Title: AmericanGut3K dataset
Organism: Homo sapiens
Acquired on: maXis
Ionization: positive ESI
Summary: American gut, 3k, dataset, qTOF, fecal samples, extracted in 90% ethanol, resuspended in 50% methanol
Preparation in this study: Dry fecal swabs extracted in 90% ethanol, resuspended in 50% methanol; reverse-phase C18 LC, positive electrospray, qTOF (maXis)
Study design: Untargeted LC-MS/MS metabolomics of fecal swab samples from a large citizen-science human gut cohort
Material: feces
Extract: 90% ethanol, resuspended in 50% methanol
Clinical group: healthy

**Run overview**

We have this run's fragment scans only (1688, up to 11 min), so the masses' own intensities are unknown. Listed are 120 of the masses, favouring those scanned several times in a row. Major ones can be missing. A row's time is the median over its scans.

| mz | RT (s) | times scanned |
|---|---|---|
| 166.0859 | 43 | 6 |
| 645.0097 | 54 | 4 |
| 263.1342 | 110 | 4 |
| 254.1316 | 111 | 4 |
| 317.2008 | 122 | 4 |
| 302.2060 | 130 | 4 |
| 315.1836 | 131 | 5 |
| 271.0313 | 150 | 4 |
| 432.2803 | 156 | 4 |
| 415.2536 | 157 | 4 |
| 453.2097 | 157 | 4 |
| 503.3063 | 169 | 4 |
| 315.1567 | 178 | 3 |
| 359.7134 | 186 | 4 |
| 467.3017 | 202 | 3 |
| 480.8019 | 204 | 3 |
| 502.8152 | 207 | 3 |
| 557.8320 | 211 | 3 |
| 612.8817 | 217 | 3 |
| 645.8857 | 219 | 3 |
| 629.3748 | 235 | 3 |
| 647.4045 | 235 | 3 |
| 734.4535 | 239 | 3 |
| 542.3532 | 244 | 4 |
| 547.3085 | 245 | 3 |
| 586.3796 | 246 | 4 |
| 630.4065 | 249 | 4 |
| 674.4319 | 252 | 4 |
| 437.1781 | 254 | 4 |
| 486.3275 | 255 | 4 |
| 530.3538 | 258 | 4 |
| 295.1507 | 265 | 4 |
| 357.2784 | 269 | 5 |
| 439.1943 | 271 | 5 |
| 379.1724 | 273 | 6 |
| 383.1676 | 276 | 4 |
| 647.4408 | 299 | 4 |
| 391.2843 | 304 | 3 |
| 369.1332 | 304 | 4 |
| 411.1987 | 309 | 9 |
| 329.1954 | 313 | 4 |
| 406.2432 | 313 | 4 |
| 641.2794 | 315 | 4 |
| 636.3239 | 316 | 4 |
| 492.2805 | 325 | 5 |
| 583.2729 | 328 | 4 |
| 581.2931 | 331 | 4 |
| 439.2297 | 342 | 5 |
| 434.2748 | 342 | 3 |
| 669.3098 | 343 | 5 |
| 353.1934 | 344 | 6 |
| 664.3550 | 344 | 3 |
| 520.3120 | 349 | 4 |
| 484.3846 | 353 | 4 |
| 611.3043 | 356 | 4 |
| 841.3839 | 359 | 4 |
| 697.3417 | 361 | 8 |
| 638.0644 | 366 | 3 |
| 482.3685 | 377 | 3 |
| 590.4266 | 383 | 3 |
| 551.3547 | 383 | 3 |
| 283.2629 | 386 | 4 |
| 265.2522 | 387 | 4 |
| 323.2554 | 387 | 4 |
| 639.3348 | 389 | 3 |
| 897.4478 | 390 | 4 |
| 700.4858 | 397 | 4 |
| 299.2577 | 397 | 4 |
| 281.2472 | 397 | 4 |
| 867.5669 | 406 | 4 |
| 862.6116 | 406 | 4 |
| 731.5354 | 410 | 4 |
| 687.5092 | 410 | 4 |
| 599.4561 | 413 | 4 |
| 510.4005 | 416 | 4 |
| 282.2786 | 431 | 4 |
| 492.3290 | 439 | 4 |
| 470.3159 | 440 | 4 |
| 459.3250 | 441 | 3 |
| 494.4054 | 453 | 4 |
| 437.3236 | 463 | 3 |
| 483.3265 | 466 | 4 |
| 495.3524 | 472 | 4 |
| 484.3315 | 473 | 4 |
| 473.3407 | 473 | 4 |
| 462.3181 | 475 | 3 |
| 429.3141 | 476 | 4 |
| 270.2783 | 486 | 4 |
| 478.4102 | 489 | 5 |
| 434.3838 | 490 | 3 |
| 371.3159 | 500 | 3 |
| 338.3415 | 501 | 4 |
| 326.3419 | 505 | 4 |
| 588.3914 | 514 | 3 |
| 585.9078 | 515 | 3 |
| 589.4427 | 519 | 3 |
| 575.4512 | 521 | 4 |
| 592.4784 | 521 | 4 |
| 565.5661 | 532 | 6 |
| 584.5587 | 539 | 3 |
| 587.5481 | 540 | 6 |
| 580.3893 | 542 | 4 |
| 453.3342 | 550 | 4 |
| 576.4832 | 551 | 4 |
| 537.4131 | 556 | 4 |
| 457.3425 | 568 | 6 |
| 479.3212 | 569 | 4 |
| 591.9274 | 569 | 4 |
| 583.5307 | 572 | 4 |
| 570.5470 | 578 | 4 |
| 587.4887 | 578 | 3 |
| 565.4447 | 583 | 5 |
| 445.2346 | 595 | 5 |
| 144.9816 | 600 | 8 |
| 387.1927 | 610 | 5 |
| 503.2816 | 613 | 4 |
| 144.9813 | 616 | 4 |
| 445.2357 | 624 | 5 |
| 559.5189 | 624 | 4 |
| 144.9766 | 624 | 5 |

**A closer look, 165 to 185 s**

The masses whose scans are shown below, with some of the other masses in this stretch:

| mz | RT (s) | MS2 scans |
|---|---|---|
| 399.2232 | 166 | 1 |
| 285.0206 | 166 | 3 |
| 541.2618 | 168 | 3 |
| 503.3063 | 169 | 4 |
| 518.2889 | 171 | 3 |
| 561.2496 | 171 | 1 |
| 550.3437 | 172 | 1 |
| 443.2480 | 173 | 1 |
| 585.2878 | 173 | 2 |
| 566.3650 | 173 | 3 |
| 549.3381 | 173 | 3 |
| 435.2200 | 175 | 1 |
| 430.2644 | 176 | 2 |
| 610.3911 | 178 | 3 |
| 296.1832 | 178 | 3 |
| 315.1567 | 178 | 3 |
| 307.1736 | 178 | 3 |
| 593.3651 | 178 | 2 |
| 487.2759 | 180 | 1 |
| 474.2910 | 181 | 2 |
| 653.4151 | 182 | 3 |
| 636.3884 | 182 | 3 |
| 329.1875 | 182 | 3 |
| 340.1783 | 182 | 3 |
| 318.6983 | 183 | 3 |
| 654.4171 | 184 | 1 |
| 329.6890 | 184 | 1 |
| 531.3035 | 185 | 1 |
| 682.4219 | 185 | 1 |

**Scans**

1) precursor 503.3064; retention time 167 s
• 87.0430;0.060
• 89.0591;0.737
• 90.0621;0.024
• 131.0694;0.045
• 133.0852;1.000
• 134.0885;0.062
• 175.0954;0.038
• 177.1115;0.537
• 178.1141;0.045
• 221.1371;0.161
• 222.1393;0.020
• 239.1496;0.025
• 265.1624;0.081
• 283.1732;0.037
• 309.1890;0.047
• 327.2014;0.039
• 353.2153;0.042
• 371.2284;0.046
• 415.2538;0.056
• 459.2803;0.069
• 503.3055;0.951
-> [M+H]+, C22H46O12, OCCOCCOCCOCCOCCOCCOCCOCCOCCOCCOCCO, undecaethylene glycol [level 2]. Class: Organic oxygen compounds / Organooxygen compounds.
Peak assignments: m/z 503.3055 C22H47O12+ precursor | m/z 459.2803 C20H43O11+ (C2H4O lost) | m/z 327.2014 C14H31O8+ (piece *OCCOCCOCCOCCOCCOCCOCCO) | m/z 283.1732 C12H27O7+ (piece *OCCOCCOCCOCCOCCOCCO) | m/z 265.1624 C12H25O6+ (piece *CCOCCOCCOCCOCCOCCO) | m/z 239.1496 C10H23O6+ (piece *OCCOCCOCCOCCOCCO) | m/z 221.1371 C10H21O5+ (piece *CCOCCOCCOCCOCCO) | m/z 175.0954 C8H15O4+ | m/z 133.0852 C6H13O3+ (piece *CCOCCOCCO) | m/z 131.0694 C6H11O3+ | m/z 89.0591 C4H9O2+ (piece *CCOCCO) | m/z 87.0430 C4H7O2+

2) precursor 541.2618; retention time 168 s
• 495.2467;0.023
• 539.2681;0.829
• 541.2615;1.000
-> Elutes with scan 1, and the two masses fit one molecule, C22H46O12, as [M+H]+ there and [M+K]+ here. So this ion is probably C22H46KO12+.

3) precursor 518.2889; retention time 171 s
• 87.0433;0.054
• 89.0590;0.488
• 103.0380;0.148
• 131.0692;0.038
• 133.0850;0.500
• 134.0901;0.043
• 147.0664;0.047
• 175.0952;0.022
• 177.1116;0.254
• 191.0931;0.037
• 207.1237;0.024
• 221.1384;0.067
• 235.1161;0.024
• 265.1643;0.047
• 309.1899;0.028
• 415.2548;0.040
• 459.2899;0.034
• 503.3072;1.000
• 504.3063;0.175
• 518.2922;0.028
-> Low-mass fragments fit 103.0380 C4H7O3+, 89.0590 C4H9O2+, 87.0433 C4H7O2+. No confident formula. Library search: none.

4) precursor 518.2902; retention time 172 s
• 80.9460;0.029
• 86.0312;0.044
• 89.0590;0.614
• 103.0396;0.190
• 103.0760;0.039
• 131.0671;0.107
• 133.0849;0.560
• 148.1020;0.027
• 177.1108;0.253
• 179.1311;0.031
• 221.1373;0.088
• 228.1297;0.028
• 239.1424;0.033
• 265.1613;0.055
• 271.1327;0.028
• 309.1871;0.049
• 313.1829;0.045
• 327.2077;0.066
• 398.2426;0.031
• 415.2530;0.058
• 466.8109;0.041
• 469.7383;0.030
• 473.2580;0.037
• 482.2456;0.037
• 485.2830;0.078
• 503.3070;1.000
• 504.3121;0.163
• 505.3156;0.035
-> Low-mass fragments fit 103.0396 C4H7O3+, 89.0590 C4H9O2+. No confident formula. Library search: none.

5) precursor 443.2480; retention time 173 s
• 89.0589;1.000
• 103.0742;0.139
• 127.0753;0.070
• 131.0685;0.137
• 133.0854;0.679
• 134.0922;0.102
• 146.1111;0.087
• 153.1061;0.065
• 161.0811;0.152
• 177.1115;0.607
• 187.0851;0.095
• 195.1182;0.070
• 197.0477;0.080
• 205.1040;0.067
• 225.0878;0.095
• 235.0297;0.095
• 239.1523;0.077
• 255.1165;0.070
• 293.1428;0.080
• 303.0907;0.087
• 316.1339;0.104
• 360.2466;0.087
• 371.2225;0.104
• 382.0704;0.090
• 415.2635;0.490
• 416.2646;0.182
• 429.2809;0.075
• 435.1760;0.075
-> Best ion formula, uncertain: C19H39O11+. (p = 0.58).
Peak assignments: m/z 303.0907 C9H19O11+ | m/z 161.0811 C7H13O4+ | m/z 133.0854 C6H13O3+ | m/z 127.0753 C7H11O2+ | m/z 103.0742 C5H11O2+ | m/z 89.0589 C4H9O2+
Structure candidates for C19H38O11 [M+H]+, most likely first: 38% O=C(O)CCOCCOCCOCCOCCOCCOCCOCCOCCO | 62% not listed

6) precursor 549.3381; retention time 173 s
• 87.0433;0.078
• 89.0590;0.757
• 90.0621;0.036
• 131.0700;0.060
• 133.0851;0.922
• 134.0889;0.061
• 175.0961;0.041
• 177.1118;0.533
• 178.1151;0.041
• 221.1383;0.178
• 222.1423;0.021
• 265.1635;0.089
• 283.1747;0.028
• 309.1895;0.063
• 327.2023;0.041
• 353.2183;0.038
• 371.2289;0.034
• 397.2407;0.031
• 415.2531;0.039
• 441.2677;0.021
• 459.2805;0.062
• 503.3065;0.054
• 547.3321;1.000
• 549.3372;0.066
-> Low-mass fragments fit 89.0590 C4H9O2+, 87.0433 C4H7O2+. No confident formula. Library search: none.

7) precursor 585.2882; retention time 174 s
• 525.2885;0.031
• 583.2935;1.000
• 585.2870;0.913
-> Best ion formula, uncertain: C24H50KO13+. A better scan would help confirm this.

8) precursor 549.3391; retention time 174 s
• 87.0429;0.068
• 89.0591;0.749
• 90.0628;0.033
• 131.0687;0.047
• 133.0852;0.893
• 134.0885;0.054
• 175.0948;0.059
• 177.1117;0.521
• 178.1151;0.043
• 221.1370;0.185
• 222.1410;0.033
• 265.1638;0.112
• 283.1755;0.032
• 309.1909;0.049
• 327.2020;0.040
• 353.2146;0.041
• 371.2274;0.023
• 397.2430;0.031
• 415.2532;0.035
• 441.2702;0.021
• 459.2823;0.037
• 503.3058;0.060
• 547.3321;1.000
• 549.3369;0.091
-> Low-mass fragments fit 89.0591 C4H9O2+, 87.0429 C4H7O2+. No confident formula. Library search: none.

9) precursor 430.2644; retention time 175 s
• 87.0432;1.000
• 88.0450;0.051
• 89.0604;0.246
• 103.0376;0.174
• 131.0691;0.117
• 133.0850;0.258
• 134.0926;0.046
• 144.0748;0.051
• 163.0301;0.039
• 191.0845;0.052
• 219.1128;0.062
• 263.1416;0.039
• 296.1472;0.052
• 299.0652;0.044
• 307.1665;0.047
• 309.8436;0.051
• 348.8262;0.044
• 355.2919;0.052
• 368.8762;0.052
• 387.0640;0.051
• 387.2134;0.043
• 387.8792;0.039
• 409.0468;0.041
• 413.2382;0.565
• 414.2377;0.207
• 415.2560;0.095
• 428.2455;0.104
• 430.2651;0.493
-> Likely formula C18H36O10 ([M+NH4]+, ion C18H40NO10+). (p = 0.94).
Peak assignments: m/z 430.2651 C18H40NO10+ precursor | m/z 413.2382 C18H37O10+ (NH3 lost) | m/z 191.0845 C15H11+ | m/z 133.0850 C6H13O3+ | m/z 131.0691 C6H11O3+ | m/z 89.0604 C4H9O2+ | m/z 87.0432 C4H7O2+
Structure candidates for C18H36O10 [M+NH4]+, most likely first: 20% CC(=O)OCCOCCOCCOCCOCCOCCOCCOCCO (in silico) | 80% not listed

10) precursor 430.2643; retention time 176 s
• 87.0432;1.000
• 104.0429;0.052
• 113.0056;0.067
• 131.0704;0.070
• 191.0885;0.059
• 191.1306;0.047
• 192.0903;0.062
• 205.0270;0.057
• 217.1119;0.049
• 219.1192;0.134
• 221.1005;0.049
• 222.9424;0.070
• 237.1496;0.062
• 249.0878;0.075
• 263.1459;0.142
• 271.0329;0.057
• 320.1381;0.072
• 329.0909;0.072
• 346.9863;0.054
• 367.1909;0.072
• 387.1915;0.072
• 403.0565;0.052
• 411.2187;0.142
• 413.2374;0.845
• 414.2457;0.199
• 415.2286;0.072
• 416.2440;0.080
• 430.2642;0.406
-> Likely formula C18H36O10 ([M+NH4]+, ion C18H40NO10+). A better scan would help confirm this. (p = 0.92).
Peak assignments: m/z 430.2642 C18H40NO10+ precursor | m/z 413.2374 C18H37O10+ (NH3 lost) | m/z 221.1005 C9H17O6+ | m/z 131.0704 C6H11O3+ | m/z 87.0432 C4H7O2+
Structure candidates for C18H36O10 [M+NH4]+, most likely first: 18% CC(=O)OCCOCCOCCOCCOCCOCCOCCOCCO (in silico) | 82% not listed

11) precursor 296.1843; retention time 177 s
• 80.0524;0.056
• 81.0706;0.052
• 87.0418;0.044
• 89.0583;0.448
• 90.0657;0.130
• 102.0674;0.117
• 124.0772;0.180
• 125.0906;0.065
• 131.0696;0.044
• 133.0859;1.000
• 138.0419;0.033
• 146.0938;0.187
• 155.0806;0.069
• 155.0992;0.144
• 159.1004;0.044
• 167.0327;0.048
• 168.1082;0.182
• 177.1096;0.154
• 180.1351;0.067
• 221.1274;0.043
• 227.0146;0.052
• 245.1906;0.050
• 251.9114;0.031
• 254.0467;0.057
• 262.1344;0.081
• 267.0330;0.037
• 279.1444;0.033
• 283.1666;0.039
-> Best ion formula, uncertain: C16H26NO4+. A better scan would help confirm this. (p = 0.82).
Peak assignments: m/z 167.0327 C8H7O4+ | m/z 159.1004 C8H15O3+ | m/z 131.0696 C6H11O3+ | m/z 81.0706 C6H9+

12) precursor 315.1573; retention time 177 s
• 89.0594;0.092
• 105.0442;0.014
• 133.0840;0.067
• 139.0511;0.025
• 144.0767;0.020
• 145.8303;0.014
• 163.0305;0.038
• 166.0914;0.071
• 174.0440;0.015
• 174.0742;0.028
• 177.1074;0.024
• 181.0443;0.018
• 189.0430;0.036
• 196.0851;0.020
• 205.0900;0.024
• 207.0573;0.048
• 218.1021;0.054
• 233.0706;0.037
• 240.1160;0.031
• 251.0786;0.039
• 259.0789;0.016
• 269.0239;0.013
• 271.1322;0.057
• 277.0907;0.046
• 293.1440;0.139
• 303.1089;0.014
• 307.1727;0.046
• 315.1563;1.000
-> Best ion formula, uncertain: C19H23O4+. A better scan would help confirm this.

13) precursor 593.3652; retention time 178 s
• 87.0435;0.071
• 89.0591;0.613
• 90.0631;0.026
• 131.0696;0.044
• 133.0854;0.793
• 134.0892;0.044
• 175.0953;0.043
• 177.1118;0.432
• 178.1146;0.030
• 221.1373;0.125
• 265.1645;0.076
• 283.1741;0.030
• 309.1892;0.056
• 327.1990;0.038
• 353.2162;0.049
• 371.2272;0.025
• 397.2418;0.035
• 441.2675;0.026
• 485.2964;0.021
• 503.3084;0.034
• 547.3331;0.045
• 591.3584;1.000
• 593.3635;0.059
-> Low-mass fragments fit 89.0591 C4H9O2+, 87.0435 C4H7O2+. No confident formula. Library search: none.

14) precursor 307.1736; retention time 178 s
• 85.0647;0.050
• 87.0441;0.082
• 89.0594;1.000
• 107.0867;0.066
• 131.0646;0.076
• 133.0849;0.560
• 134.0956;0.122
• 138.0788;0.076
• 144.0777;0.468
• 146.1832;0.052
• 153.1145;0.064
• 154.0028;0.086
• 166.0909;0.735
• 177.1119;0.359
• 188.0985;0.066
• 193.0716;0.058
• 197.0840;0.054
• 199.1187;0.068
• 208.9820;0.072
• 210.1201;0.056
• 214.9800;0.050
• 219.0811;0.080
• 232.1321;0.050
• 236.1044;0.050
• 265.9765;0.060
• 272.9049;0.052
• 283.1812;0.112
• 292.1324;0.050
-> Low-mass fragments fit 134.0956 C9H12N+, 89.0594 C4H9O2+, 87.0441 C4H7O2+. No confident formula. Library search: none.

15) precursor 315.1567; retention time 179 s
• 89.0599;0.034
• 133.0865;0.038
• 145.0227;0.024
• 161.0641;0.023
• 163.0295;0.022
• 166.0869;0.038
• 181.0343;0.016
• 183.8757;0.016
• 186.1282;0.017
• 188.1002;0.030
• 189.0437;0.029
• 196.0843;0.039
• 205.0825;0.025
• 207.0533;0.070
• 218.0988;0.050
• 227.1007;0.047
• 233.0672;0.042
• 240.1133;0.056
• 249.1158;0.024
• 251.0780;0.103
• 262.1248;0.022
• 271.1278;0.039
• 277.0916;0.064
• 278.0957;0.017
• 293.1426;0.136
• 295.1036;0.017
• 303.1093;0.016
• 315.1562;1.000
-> Best ion formula, uncertain: C19H23O4+. A better scan would help confirm this.

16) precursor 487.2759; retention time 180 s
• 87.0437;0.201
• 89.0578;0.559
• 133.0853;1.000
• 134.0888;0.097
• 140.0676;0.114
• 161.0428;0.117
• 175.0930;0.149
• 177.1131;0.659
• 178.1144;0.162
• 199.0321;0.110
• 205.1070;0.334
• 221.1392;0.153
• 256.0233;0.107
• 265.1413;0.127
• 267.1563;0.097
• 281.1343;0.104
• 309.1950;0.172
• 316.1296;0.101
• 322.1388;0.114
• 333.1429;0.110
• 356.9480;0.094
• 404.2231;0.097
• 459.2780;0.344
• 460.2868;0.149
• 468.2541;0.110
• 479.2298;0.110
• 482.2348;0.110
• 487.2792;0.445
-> Best ion formula, uncertain: C21H43O12+.

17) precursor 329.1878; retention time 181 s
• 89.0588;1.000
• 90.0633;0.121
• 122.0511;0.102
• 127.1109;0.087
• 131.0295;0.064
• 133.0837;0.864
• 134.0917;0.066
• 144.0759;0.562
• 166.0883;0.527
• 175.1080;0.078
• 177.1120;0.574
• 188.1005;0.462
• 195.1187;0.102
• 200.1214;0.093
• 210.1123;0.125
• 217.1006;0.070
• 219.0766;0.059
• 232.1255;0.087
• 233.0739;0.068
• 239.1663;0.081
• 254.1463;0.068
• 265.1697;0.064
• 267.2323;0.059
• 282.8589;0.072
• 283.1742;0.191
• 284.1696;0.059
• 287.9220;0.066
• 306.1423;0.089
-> Best ion formula, uncertain: C19H25N2O3+. A better scan would help confirm this. Much of the strong signal is not assigned to this ion.

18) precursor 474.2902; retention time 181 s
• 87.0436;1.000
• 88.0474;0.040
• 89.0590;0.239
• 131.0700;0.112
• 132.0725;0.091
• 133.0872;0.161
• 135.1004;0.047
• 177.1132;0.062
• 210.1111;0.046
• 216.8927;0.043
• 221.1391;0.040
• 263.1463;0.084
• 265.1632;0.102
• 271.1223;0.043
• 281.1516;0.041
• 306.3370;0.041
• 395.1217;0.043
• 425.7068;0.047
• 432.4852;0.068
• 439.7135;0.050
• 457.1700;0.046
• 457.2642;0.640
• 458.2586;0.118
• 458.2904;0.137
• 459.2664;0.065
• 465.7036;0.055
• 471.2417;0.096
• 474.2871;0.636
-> Ion formula C20H44NO11+; adduct and structure open. This ion alone may not settle the call. (p = 0.91).
Peak assignments: m/z 474.2871 C20H44NO11+ precursor | m/z 458.2586 C19H40NO11+ (CH4 lost) | m/z 457.2642 C20H41O11+ (NH3 lost) | m/z 265.1632 C12H25O6+ | m/z 210.1111 C11H16NO3+ | m/z 135.1004 C6H15O3+ | m/z 131.0700 C6H11O3+ | m/z 89.0590 C4H9O2+ | m/z 87.0436 C4H7O2+

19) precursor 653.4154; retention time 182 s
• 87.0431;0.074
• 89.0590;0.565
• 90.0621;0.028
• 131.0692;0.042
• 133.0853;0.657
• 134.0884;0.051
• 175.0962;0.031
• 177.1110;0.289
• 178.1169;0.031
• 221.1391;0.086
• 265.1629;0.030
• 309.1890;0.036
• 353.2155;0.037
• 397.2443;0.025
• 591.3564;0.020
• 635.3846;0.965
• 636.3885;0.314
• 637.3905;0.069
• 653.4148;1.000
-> Low-mass fragments fit 89.0590 C4H9O2+, 87.0431 C4H7O2+. No confident formula. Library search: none.

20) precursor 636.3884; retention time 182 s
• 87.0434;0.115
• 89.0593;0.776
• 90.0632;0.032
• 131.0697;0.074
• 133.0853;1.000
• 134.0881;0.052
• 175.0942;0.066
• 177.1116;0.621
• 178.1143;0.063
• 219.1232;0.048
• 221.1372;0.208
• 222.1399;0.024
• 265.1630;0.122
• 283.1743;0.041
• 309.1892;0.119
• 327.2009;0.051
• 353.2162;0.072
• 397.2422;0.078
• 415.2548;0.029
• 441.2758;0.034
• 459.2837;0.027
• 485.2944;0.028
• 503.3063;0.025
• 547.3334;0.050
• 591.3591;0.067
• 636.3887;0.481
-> Low-mass fragments fit 89.0593 C4H9O2+, 87.0434 C4H7O2+. No confident formula. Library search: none.

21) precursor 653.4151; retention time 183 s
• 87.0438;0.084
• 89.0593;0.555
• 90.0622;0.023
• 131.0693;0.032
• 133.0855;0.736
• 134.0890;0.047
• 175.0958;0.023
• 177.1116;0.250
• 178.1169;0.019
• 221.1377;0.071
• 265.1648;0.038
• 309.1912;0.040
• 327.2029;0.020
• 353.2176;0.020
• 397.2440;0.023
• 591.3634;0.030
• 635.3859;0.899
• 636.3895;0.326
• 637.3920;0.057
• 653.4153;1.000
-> Low-mass fragments fit 89.0593 C4H9O2+, 87.0438 C4H7O2+. No confident formula. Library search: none.

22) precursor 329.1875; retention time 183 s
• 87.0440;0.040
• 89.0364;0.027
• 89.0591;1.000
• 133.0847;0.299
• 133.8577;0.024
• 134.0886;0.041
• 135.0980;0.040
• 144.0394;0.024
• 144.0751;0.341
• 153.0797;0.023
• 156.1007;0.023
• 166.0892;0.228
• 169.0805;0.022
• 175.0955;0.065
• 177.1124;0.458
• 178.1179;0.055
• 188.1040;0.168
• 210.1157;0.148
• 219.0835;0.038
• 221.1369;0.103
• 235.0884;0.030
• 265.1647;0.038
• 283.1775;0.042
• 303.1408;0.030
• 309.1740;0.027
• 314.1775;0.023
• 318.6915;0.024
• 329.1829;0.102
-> Best ion formula, uncertain: C19H25N2O3+. A better scan would help confirm this. (p = 0.79).
Peak assignments: m/z 329.1829 C19H25N2O3+ precursor | m/z 210.1157 C14H14N2+•

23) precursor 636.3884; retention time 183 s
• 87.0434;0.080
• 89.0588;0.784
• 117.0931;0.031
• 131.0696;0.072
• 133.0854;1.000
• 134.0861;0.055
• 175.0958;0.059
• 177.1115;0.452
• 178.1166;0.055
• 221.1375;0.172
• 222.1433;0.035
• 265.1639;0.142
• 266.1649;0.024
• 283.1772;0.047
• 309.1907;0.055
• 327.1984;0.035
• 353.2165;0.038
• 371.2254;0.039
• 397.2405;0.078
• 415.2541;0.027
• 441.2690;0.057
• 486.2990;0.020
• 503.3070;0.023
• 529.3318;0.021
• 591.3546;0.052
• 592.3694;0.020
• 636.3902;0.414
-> Low-mass fragments fit 89.0588 C4H9O2+, 87.0434 C4H7O2+. No confident formula. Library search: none.

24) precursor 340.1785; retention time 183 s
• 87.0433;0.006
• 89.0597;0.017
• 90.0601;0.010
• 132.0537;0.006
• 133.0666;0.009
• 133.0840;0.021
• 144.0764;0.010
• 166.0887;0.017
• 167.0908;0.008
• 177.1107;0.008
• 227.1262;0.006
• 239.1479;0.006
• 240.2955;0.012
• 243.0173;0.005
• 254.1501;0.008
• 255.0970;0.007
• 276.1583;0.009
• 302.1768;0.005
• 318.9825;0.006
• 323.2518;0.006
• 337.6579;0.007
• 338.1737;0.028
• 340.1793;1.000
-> Low-mass fragments fit 89.0597 C4H9O2+, 87.0433 C4H7O2+. No confident formula. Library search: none.

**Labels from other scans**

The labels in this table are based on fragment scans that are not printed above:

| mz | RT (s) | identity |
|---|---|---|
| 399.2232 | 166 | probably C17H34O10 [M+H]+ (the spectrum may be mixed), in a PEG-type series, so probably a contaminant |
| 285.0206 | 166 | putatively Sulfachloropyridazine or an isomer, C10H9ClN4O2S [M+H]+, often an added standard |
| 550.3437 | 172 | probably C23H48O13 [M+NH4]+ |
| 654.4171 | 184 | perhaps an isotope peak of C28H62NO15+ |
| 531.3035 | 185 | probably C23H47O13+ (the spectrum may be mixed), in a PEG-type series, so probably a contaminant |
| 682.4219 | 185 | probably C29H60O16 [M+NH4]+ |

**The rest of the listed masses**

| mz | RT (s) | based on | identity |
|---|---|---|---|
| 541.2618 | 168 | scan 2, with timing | probably [M+K]+ of the molecule that gives 503.3063 (putatively undecaethylene glycol), usually a lab contaminant |
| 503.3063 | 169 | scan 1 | putatively undecaethylene glycol, C22H46O12 [M+H]+, usually a lab contaminant |
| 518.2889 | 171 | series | probably an ethoxylated polymer, one of a series with steps of C2H4O |
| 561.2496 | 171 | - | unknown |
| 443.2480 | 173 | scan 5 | tentatively C19H39O11+, in a PEG-type series, so probably a contaminant |
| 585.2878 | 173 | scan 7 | tentatively C24H50KO13+ |
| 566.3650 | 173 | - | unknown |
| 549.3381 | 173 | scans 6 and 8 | unknown |
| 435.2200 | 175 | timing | probably [M+Na]+ of the molecule that gives 430.2644 (C18H36O10) |
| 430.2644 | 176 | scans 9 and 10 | probably C18H36O10 [M+NH4]+ |
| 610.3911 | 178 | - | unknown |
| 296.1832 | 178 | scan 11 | tentatively C16H26NO4+ |
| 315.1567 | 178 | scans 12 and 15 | tentatively C19H23O4+ |
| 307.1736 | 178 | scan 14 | unknown |
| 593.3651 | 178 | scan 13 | unknown |
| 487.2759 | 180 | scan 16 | tentatively C21H43O12+, in a PEG-type series, so probably a contaminant |
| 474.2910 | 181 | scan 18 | probably C20H44NO11+ |
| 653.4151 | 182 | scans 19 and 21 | unknown |
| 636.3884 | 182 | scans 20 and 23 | unknown |
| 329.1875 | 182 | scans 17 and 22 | tentatively C19H25N2O3+ (the spectrum may be mixed) |
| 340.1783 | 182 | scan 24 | unknown |
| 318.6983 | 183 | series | probably an ethoxylated polymer, one of a series with steps of C2H4O |
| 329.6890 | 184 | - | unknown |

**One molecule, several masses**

- At 169 s, 2 masses probably come from one molecule, putatively undecaethylene glycol (C22H46O12), usually a lab contaminant: 503.3063 [M+H]+ and 541.2618 [M+K]+.
- At 176 s, 2 masses probably come from one molecule, C18H36O10: 430.2644 [M+NH4]+ and 435.2200 [M+Na]+.